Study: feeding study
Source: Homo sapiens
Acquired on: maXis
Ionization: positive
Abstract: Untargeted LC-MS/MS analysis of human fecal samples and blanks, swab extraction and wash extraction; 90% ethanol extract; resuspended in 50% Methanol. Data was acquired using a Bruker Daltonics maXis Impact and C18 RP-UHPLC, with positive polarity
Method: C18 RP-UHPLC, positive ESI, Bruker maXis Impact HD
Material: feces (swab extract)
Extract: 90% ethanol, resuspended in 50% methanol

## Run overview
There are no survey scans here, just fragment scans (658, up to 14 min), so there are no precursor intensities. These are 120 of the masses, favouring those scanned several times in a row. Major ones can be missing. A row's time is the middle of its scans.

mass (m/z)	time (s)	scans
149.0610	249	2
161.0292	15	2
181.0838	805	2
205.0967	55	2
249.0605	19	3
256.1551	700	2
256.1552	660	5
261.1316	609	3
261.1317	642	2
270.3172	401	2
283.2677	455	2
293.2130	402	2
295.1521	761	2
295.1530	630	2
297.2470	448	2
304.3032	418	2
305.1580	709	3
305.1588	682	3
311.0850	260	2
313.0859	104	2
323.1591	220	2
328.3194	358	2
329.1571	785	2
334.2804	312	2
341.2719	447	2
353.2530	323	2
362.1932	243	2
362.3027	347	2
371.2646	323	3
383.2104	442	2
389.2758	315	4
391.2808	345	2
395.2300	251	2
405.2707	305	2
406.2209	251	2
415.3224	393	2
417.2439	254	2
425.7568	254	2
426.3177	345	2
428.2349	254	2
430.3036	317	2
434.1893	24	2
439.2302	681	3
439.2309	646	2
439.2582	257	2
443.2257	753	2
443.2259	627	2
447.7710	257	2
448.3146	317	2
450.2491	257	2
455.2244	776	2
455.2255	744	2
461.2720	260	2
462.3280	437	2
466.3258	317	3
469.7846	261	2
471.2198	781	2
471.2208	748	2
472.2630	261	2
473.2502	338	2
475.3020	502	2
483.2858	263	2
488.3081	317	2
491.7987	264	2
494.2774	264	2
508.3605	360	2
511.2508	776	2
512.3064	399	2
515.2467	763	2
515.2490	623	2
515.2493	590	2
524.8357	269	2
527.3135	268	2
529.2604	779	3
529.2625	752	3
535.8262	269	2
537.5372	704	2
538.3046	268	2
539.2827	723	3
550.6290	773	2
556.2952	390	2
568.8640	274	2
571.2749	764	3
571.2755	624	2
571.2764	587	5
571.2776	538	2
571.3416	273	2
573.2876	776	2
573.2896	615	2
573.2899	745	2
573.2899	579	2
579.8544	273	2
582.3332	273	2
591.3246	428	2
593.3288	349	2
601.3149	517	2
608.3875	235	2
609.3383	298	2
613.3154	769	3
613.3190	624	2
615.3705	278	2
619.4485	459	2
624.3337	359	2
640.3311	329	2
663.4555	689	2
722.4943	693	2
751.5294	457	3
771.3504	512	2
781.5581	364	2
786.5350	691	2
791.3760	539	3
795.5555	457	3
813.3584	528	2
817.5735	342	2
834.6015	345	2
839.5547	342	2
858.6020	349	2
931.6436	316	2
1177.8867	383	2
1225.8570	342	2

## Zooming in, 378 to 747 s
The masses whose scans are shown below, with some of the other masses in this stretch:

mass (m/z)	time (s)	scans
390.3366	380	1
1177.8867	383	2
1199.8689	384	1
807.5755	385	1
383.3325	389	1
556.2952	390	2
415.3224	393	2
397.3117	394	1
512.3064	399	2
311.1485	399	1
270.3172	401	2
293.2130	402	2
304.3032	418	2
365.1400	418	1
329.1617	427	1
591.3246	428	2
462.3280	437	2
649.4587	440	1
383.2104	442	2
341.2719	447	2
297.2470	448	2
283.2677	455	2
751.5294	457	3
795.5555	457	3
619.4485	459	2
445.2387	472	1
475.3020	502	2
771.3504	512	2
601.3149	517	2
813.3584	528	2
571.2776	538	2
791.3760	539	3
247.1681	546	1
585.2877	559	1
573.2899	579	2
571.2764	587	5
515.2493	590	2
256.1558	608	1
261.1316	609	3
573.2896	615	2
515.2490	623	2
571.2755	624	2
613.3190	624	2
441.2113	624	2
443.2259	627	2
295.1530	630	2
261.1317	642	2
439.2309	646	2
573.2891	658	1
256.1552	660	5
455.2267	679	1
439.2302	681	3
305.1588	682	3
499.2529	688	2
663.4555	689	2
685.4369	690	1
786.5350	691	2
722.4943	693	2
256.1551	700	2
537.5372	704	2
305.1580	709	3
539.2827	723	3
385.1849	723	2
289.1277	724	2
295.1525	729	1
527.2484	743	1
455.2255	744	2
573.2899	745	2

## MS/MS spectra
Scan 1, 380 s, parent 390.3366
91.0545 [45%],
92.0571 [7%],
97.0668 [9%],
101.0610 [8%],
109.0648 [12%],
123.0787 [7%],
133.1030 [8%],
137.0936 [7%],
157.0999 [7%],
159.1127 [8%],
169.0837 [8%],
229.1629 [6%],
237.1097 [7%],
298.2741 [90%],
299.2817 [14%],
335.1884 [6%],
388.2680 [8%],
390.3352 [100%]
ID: Best ion formula, uncertain: C25H44NO2+. Estimated probability 0.78.
Assigned peaks: 91.0545: C7H7+ | 101.0610: C5H9O2+ | 109.0648: C7H9O+ | 157.0999: C12H13+ | 298.2741: C18H36NO2+ (C7H8 lost) | 390.3352: precursor
Structure candidates for C25H44NO2 [M]+, most likely first: benzyl-dimethyl-(2-oxo-2-tetradecoxyethyl)azanium, CCCCCCCCCCCCCCOC(=O)C[N+](C)(C)Cc1ccccc1, p=0.05 | benzyl-bis(2-hydroxyethyl)-tetradec-13-enylazanium, C=CCCCCCCCCCCCC[N+](CCO)(CCO)Cc1ccccc1, p=0.05 | not listed, p=0.90

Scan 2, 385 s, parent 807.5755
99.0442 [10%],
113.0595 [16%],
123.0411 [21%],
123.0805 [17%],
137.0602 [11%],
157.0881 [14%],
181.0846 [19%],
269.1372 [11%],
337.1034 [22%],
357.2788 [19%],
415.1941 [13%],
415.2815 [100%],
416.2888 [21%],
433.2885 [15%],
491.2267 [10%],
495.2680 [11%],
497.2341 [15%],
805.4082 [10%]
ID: Composition C48H80NaO8+; not identified further. A better scan would help confirm this. Estimated probability 0.91.
Assigned peaks: 99.0442: C5H7O2+ | 113.0595: C6H9O2+ | 495.2680: C28H40NaO6+

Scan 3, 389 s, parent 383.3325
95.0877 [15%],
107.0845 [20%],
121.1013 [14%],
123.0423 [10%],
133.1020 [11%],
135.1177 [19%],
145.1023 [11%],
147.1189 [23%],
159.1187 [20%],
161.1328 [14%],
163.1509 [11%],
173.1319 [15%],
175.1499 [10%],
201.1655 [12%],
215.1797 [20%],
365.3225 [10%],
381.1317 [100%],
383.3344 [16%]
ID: Composition C27H43O+; not identified further. Some main peaks are unassigned, so the spectrum may be mixed.

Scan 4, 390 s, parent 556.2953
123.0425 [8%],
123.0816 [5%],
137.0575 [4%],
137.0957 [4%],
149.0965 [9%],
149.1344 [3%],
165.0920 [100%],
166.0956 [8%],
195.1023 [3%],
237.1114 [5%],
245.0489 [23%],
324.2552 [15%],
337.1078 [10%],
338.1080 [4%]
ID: Best ion formula, uncertain: C28H46NO8S+. Estimated probability 0.79.
Assigned peaks: 149.0965: C10H13O+ | 165.0920: C10H13O2+ | 237.1114: C13H17O4+ | 245.0489: C10H13O5S+ | 324.2552: C19H34NO3+ | 337.1078: C17H21O5S+

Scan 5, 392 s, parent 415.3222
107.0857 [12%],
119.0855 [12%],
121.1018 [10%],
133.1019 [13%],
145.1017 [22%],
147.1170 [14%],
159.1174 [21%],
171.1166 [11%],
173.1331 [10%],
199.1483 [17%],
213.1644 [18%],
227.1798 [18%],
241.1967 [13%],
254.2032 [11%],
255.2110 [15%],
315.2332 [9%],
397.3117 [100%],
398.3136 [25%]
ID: [M+H-2H2O]+ of C27H46O5; probably trihydroxycholestanoic acid, CC(CCCC(C)C1CCC2C3C(O)CC4CC(O)CCC4(C)C3CC(O)C12C)C(=O)O or a near isomer. Estimated probability 0.84. Class: Steroids and steroid derivatives.
Assigned peaks: 107.0857: C8H11+ | 119.0855: C9H11+ | 121.1018: C9H13+ | 133.1019: C10H13+ | 145.1017: C11H13+ | 147.1170: C11H15+ | 159.1174: C12H15+ | 171.1166: C13H15+ | 173.1331: C13H17+ | 199.1483: C15H19+ | 213.1644: C16H21+ | 227.1798: C17H23+ | 241.1967: C18H25+ | 255.2110: C19H27+ | 315.2332: C21H31O2+ | 397.3117: C27H41O2+ (H2O lost)
Structure candidates for C27H46O5 [M+H-2H2O]+, most likely first: trihydroxycholestanoic acid, CC(CCCC(C)C1CCC2C3C(O)CC4CC(O)CCC4(C)C3CC(O)C12C)C(=O)O, p=0.15 | CC(CCCC(C)C1CC(O)C2C3C(O)CC4CC(O)CCC4(C)C3CCC12C)C(=O)O, p=0.06 | CCC1C(O)C2C(CC(O)C3(C)C(C(C)CC(C)C(=O)O)CCC23)C2(C)CCC(O)CC12, p=0.04 | not listed, p=0.75

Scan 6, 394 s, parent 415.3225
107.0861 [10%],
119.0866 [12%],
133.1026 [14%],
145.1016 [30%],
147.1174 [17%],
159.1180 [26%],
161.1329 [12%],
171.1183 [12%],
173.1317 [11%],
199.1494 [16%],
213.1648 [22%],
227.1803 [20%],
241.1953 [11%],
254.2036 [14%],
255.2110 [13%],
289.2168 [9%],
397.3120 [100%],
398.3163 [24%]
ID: [M+H-2H2O]+ of C27H46O5; probably trihydroxycholestanoic acid, CC(CCCC(C)C1CCC2C3C(O)CC4CC(O)CCC4(C)C3CC(O)C12C)C(=O)O or a near isomer. Estimated probability 0.84. Class: Steroids and steroid derivatives.
Assigned peaks: 107.0861: C8H11+ | 119.0866: C9H11+ | 133.1026: C10H13+ | 145.1016: C11H13+ | 147.1174: C11H15+ | 159.1180: C12H15+ | 161.1329: C12H17+ | 171.1183: C13H15+ | 173.1317: C13H17+ | 199.1494: C15H19+ | 213.1648: C16H21+ | 227.1803: C17H23+ | 241.1953: C18H25+ | 255.2110: C19H27+ | 289.2168: C19H29O2+ | 397.3120: C27H41O2+ (H2O lost)
Structure candidates for C27H46O5 [M+H-2H2O]+, most likely first: trihydroxycholestanoic acid, CC(CCCC(C)C1CCC2C3C(O)CC4CC(O)CCC4(C)C3CC(O)C12C)C(=O)O, p=0.15 | CC(CCCC(C)C1CC(O)C2C3C(O)CC4CC(O)CCC4(C)C3CCC12C)C(=O)O, p=0.06 | CCC1C(O)C2C(CC(O)C3(C)C(C(C)CC(C)C(=O)O)CCC23)C2(C)CCC(O)CC12, p=0.04 | not listed, p=0.75

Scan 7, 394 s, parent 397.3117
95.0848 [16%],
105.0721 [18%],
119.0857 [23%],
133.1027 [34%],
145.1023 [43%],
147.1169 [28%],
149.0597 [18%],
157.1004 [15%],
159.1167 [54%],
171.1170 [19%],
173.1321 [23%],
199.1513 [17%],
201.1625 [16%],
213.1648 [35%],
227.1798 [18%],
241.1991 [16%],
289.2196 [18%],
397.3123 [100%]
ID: Likely formula C27H44O4 ([M+H-2H2O]+, ion C27H41O2+). Estimated probability 0.75. Class: Steroids and steroid derivatives.
Assigned peaks: 95.0848: C7H11+ | 119.0857: C9H11+ | 133.1027: C10H13+ | 145.1023: C11H13+ | 147.1169: C11H15+ | 149.0597: C9H9O2+ | 157.1004: C12H13+ | 159.1167: C12H15+ | 171.1170: C13H15+ | 173.1321: C13H17+ | 201.1625: C15H21+ | 213.1648: C16H21+ | 227.1798: C17H23+ | 397.3123: precursor

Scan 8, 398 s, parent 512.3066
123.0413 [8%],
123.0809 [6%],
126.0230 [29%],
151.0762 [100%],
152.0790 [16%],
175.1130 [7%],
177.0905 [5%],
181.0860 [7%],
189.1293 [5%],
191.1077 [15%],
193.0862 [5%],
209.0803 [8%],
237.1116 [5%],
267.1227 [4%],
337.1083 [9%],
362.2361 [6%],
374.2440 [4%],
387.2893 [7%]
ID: Likely formula C27H45NO6S ([M+H]+, ion C27H46NO6S+). Estimated probability 0.87.
Assigned peaks: 126.0230: C2H8NO3S+ | 151.0762: C9H11O2+ | 177.0905: C11H13O2+ | 181.0860: C10H13O3+ | 189.1293: C10H21OS+ | 193.0862: C11H13O3+ | 237.1116: C13H17O4+
Structure candidates for C27H45NO6S [M+H]+, most likely first: Cc1c(O)cc2c(c1C)OC(C)(CCCC(C)CCCC(C)CCC(=O)NCCS(=O)(=O)O)CC2 (in silico), p=0.16 | not listed, p=0.84

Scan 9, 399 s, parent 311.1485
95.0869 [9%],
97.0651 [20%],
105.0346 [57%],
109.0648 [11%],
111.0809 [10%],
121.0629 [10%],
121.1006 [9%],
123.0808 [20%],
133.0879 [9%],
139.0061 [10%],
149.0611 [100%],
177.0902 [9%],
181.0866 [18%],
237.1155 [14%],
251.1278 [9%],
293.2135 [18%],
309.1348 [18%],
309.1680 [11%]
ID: Best ion formula, uncertain: C16H23O6+. A better scan would help confirm this. Estimated probability 0.68.
Assigned peaks: 95.0869: C7H11+ | 97.0651: C6H9O+ | 105.0346: C7H5O+ | 109.0648: C7H9O+ | 111.0809: C7H11O+ | 121.0629: C8H9O+ | 121.1006: C9H13+ | 149.0611: C9H9O2+ | 177.0902: C11H13O2+ | 181.0866: C10H13O3+ | 251.1278: C14H19O4+ (C2H4O2 lost)

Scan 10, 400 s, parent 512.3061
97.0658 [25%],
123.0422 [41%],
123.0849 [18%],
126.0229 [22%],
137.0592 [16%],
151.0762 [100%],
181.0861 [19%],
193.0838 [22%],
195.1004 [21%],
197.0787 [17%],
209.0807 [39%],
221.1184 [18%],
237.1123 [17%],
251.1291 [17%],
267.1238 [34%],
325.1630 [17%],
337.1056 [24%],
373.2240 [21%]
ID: Likely formula C27H45NO6S ([M+H]+, ion C27H46NO6S+). A better scan would help confirm this. Estimated probability 0.83.
Assigned peaks: 97.0658: C6H9O+ | 126.0229: C2H8NO3S+ | 151.0762: C9H11O2+ | 181.0861: C10H13O3+ | 193.0838: C11H13O3+ | 195.1004: C11H15O3+ | 325.1630: C17H25O6+
Structure candidates for C27H45NO6S [M+H]+, most likely first: Cc1c(O)cc2c(c1C)OC(C)(CCCC(C)CCCC(C)CCC(=O)NCCS(=O)(=O)O)CC2 (in silico), p=0.14 | not listed, p=0.86

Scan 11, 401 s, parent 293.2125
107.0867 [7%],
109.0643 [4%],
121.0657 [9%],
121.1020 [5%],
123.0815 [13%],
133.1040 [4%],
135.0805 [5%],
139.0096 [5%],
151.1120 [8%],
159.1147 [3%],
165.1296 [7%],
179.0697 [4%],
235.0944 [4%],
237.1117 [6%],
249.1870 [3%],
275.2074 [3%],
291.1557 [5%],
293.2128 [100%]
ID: Best ion formula, uncertain: C18H29O3+. Estimated probability 0.57.
Assigned peaks: 107.0867: C8H11+ | 109.0643: C7H9O+ | 121.0657: C8H9O+ | 121.1020: C9H13+ | 135.0805: C9H11O+ | 151.1120: C10H15O+ | 159.1147: C12H15+ | 179.0697: C10H11O3+ | 249.1870: C16H25O2+ (C2H4O lost) | 293.2128: precursor

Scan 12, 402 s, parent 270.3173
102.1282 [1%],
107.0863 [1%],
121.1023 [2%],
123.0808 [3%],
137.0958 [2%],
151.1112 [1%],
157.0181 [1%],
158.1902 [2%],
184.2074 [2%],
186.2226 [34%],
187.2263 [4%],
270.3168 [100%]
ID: Best ion formula, uncertain: C18H40N+. A better scan would help confirm this. Estimated probability 0.75.
Assigned peaks: 158.1902: C10H24N+ | 184.2074: C12H26N+ (C6H14 lost) | 186.2226: C12H28N+ (C6H12 lost) | 270.3168: precursor

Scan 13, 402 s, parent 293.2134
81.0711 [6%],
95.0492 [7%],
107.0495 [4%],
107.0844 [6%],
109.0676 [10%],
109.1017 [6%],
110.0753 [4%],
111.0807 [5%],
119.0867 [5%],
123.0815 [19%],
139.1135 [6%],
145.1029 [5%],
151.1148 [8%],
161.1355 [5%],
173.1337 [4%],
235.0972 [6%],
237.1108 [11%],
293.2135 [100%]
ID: Best ion formula, uncertain: C18H29O3+. Estimated probability 0.56.
Assigned peaks: 81.0711: C6H9+ | 95.0492: C6H7O+ | 107.0495: C7H7O+ | 107.0844: C8H11+ | 109.1017: C8H13+ | 111.0807: C7H11O+ | 119.0867: C9H11+ | 173.1337: C13H17+ | 293.2135: precursor

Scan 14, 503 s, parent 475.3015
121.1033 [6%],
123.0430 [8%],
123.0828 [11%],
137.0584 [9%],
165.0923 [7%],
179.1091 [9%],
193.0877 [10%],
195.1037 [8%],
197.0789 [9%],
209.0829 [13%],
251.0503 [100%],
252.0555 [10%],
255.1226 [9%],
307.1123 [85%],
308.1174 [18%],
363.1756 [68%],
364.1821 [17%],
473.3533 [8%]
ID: Best ion formula, uncertain: C28H44O4P+. Estimated probability 0.90. Class: Organic phosphoric acids and derivatives.
Assigned peaks: 307.1123: C16H20O4P+ | 363.1756: C20H28O4P+

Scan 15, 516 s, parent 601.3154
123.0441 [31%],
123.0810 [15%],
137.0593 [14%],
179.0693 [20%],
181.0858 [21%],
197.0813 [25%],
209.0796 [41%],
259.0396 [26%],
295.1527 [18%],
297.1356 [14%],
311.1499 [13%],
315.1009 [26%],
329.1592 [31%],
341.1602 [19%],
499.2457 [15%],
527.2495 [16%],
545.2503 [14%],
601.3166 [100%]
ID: Likely formula C28H51O10P ([M+Na]+, ion C28H51NaO10P+). A better scan would help confirm this. Estimated probability 0.71.
Assigned peaks: 181.0858: C10H13O3+ | 545.2503: C24H43NaO10P+ (C4H8 lost) | 601.3166: precursor

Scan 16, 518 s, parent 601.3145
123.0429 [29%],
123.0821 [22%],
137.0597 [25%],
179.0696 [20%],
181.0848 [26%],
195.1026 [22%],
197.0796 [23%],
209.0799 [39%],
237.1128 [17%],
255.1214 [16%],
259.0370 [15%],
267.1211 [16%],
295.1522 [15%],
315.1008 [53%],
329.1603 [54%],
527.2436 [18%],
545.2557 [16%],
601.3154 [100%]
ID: Best ion formula, uncertain: C28H51NaO10P+. A better scan would help confirm this. Estimated probability 0.69.
Assigned peaks: 195.1026: C11H15O3+ | 237.1128: C13H17O4+

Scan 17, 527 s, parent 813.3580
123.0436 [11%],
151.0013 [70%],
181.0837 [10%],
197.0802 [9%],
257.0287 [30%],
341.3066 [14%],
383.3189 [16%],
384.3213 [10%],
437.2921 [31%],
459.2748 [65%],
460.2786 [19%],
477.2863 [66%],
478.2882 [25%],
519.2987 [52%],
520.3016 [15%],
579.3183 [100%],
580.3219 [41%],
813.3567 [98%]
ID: [M+Na]+ of C37H58O18; a weak lead is CCCCCCCCCCCCCCCCCC(=O)OCC(COC(=O)C(OC(C)=O)C(OC(C)=O)C(=O)O)OC(=O)C(OC(C)=O)C(OC(C)=O)C(=O)O or something close to it. Estimated probability 0.55.
Assigned peaks: 341.3066: C21H41O3+ | 383.3189: C23H43O4+ | 437.2921: C25H41O6+ | 813.3567: precursor

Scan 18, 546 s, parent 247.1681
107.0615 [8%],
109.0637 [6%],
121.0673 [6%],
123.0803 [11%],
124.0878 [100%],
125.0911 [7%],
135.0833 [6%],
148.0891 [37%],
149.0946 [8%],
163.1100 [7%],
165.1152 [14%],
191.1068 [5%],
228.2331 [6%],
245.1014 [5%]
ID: Best ion formula, uncertain: C12H19N6+. Estimated probability 0.74.
Assigned peaks: 107.0615: C6H7N2+ | 124.0878: C6H10N3+

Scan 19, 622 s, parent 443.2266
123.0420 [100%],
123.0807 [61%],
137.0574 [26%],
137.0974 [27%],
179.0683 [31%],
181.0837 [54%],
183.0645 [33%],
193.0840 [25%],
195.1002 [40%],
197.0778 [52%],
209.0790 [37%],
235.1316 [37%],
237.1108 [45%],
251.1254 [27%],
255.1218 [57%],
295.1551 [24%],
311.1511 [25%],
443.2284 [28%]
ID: Best ion formula, uncertain: C20H36NaO9+. A better scan would help confirm this. Estimated probability 0.70.
Assigned peaks: 137.0974: C9H13O+ | 251.1254: C12H20NaO4+ | 443.2284: precursor

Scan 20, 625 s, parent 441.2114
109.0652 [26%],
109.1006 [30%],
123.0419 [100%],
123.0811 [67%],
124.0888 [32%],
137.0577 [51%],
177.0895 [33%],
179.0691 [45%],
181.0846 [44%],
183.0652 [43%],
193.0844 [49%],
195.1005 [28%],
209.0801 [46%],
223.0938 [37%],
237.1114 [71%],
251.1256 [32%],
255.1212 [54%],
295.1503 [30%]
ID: Likely formula C20H34O9 ([M+Na]+, ion C20H34NaO9+). A better scan would help confirm this. Estimated probability 0.75.
Assigned peaks: 109.0652: C7H9O+ | 109.1006: C8H13+ | 183.0652: C9H11O4+ | 295.1503: C14H24NaO5+

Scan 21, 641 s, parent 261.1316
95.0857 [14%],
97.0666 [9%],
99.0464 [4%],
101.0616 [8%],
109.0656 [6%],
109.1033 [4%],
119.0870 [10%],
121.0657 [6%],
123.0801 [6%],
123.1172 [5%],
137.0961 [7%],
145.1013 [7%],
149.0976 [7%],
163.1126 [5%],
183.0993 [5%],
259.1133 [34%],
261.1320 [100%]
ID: Best ion formula, uncertain: C12H21O6+. A better scan would help confirm this. Estimated probability 0.71.
Assigned peaks: 95.0857: C7H11+ | 109.0656: C7H9O+ | 119.0870: C9H11+ | 121.0657: C8H9O+ | 123.1172: C9H15+ | 137.0961: C9H13O+ | 145.1013: C11H13+ | 149.0976: C10H13O+ | 163.1126: C11H15O+ | 183.0993: C10H15O3+ (C2H6O3 lost) | 261.1320: precursor

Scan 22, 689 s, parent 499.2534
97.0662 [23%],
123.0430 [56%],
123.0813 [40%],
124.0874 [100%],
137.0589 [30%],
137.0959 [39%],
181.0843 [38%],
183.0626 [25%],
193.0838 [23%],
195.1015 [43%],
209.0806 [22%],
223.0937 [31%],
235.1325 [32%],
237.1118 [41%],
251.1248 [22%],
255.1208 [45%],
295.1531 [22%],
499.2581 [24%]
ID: Best ion formula, uncertain: C23H40NaO10+. Estimated probability 0.56.
Assigned peaks: 97.0662: C6H9O+ | 137.0959: C9H13O+ | 183.0626: C7H12NaO4+ | 195.1015: C11H15O3+

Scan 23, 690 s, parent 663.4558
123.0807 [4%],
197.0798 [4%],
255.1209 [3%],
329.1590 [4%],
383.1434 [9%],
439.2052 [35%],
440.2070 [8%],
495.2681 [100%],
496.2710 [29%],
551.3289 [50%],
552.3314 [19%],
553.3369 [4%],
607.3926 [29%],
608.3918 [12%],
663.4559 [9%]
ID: [M+H]+ of C42H63O4P, probably Tris(2,4-di-tert-butylphenyl)phosphate, CC(C)(C)c1ccc(OP(=O)(Oc2ccc(C(C)(C)C)cc2C(C)(C)C)Oc2ccc(C(C)(C)C)cc2C(C)(C)C)c(C(C)(C)C)c1. Estimated probability 0.83. Class: Organic phosphoric acids and derivatives.
Assigned peaks: 383.1434: C22H24O4P+ | 439.2052: C26H32O4P+ | 495.2681: C30H40O4P+ | 551.3289: C34H48O4P+ | 607.3926: C38H56O4P+ (C4H8 lost) | 663.4559: precursor
Structure candidates for C42H63O4P [M+H]+, most likely first: Tris(2,4-di-tert-butylphenyl)phosphate, CC(C)(C)c1ccc(OP(=O)(Oc2ccc(C(C)(C)C)cc2C(C)(C)C)Oc2ccc(C(C)(C)C)cc2C(C)(C)C)c(C(C)(C)C)c1, p=0.83 | not listed, p=0.17

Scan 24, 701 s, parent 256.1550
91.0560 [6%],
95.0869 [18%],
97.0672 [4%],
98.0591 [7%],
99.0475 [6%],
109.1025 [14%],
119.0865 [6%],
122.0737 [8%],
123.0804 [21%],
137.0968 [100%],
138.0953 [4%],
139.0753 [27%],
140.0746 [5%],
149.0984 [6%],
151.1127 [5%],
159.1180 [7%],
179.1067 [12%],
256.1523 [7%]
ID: Composition C13H22NO4+; not identified further. A better scan would help confirm this. Estimated probability 0.93.
Assigned peaks: 91.0560: C7H7+ | 95.0869: C7H11+ | 98.0591: C5H8NO+ | 109.1025: C8H13+ | 119.0865: C9H11+ | 137.0968: C9H13O+ | 139.0753: C8H11O2+ | 151.1127: C10H15O+ | 159.1180: C12H15+ | 179.1067: C11H15O2+ (C2H7NO2 lost) | 256.1523: precursor

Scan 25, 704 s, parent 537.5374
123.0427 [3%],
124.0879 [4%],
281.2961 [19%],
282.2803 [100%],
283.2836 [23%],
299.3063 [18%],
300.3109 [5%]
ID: [M+H]+ of C34H68N2O2; a weak lead is N-[2-(hexadecanoylamino)ethyl]hexadecanamide, CCCCCCCCCCCCCCCC(=O)NCCNC(=O)CCCCCCCCCCCCCCC or something close to it. Estimated probability 0.67. Class: Fatty Acyls.
Assigned peaks: 281.2961: C18H37N2+ | 282.2803: C18H36NO+ | 299.3063: C18H39N2O+

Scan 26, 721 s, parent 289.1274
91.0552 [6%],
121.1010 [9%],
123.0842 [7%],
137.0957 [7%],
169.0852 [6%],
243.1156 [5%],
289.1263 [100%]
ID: [M+Na]+ of C12H18N4O3; best candidate, uncertain: 8-Methoxymethyl-3-isobutyl-1-methylxanthine, COCc1nc2c(=O)n(C)c(=O)n(CC(C)C)c2[nH]1. A better scan would help confirm this. Estimated probability 0.57.
Assigned peaks: 91.0552: C7H7+ | 121.1010: C9H13+ | 137.0957: C9H13O+ | 289.1263: precursor
Structure candidates for C12H18N4O3 [M+Na]+, most likely first: 8-Methoxymethyl-3-isobutyl-1-methylxanthine, COCc1nc2c(=O)n(C)c(=O)n(CC(C)C)c2[nH]1, p=0.57 | not listed, p=0.43

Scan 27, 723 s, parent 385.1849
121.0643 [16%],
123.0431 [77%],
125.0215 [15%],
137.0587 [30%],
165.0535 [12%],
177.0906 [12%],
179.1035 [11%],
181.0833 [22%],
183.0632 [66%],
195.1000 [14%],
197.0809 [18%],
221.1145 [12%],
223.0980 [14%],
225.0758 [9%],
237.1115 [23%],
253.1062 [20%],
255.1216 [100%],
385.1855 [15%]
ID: Best ion formula, uncertain: C17H30NaO8+. Estimated probability 0.60.
Assigned peaks: 121.0643: C8H9O+ | 177.0906: C11H13O2+ | 179.1035: C9H16NaO2+ | 181.0833: C8H14NaO3+ | 221.1145: C11H18NaO3+ | 237.1115: C11H18NaO4+ | 253.1062: C11H18NaO5+ | 385.1855: precursor

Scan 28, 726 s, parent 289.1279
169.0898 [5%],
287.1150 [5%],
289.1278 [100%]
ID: Best ion formula, uncertain: C12H18N4NaO3+. A better scan would help confirm this.

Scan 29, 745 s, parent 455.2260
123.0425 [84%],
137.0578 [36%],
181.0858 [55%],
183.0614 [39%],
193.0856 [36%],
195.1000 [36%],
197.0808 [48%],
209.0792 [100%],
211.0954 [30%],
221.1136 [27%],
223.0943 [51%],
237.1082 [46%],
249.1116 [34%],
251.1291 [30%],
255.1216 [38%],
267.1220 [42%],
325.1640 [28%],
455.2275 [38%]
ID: Likely formula C21H36O9 ([M+Na]+, ion C21H36NaO9+). A better scan would help confirm this. Estimated probability 0.75.
Assigned peaks: 181.0858: C10H13O3+ | 183.0614: C7H12NaO4+ | 193.0856: C11H13O3+ | 221.1136: C11H18NaO3+ | 237.1082: C11H18NaO4+ | 251.1291: C14H19O4+ | 455.2275: precursor

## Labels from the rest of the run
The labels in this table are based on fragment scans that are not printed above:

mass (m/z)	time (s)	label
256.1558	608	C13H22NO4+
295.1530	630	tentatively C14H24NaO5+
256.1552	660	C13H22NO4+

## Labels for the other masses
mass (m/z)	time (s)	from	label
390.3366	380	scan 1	tentatively C25H44NO2+
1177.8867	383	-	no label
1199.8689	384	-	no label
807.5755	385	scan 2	probably C48H80NaO8+
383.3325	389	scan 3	probably C27H43O+ (the spectrum may be mixed)
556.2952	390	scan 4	tentatively C28H46NO8S+
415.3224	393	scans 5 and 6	likely trihydroxycholestanoic acid or an isomer, C27H46O5 [M+H-2H2O]+
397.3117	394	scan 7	probably C27H44O4 [M+H-2H2O]+
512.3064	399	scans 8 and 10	probably C27H45NO6S [M+H]+
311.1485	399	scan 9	tentatively C16H23O6+
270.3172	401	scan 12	tentatively C18H40N+
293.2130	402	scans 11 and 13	tentatively C18H29O3+
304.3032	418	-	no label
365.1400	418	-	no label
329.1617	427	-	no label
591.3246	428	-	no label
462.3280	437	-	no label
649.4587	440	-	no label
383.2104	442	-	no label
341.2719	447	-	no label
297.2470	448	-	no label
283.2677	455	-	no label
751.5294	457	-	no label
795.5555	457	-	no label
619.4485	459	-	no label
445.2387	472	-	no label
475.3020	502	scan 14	tentatively C28H44O4P+
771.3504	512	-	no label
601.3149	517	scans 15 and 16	probably C28H51O10P [M+Na]+
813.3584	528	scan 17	tentatively CCCCCCCCCCCCCCCCCC(=O)OCC(COC(=O)C(OC(C)=O)C(OC(C)=O)C(=O)O)OC(=O)C(OC(C)=O)C(OC(C)=O)C(=O)O or an isomer, C37H58O18 [M+Na]+
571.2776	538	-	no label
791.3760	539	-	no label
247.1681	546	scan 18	tentatively C12H19N6+
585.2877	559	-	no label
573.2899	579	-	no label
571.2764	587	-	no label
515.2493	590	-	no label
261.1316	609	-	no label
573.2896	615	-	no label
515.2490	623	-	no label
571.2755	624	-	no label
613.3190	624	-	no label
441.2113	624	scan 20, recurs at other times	probably C20H34O9 [M+Na]+ (perhaps background, or a peak's tail)
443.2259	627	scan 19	tentatively C20H36NaO9+
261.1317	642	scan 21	tentatively C12H21O6+
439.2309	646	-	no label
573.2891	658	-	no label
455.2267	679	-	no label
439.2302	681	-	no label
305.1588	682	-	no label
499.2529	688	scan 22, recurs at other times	tentatively C23H40NaO10+ (perhaps background, or a peak's tail)
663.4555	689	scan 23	likely Tris(2,4-di-tert-butylphenyl)phosphate, C42H63O4P [M+H]+, usually a lab contaminant
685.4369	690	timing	probably [M+Na]+ of the molecule that gives 663.4555 (likely Tris(2,4-di-tert-butylphenyl)phosphate), usually a lab contaminant
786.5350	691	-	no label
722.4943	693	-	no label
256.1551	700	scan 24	probably C13H22NO4+
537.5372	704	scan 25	tentatively N-[2-(hexadecanoylamino)ethyl]hexadecanamide or an isomer, C34H68N2O2 [M+H]+, usually a lab contaminant
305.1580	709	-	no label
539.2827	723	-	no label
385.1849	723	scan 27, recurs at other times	tentatively C17H30NaO8+ (perhaps background, or a peak's tail)
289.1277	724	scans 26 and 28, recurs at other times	tentatively 8-Methoxymethyl-3-isobutyl-1-methylxanthine, C12H18N4O3 [M+Na]+ (perhaps background, or a peak's tail)
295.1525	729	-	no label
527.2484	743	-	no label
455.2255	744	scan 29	probably C21H36O9 [M+Na]+
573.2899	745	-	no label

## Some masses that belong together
- At 689 s, 2 masses probably come from one molecule, likely Tris(2,4-di-tert-butylphenyl)phosphate (C42H63O4P), usually a lab contaminant: 663.4555 [M+H]+ and 685.4369 [M+Na]+.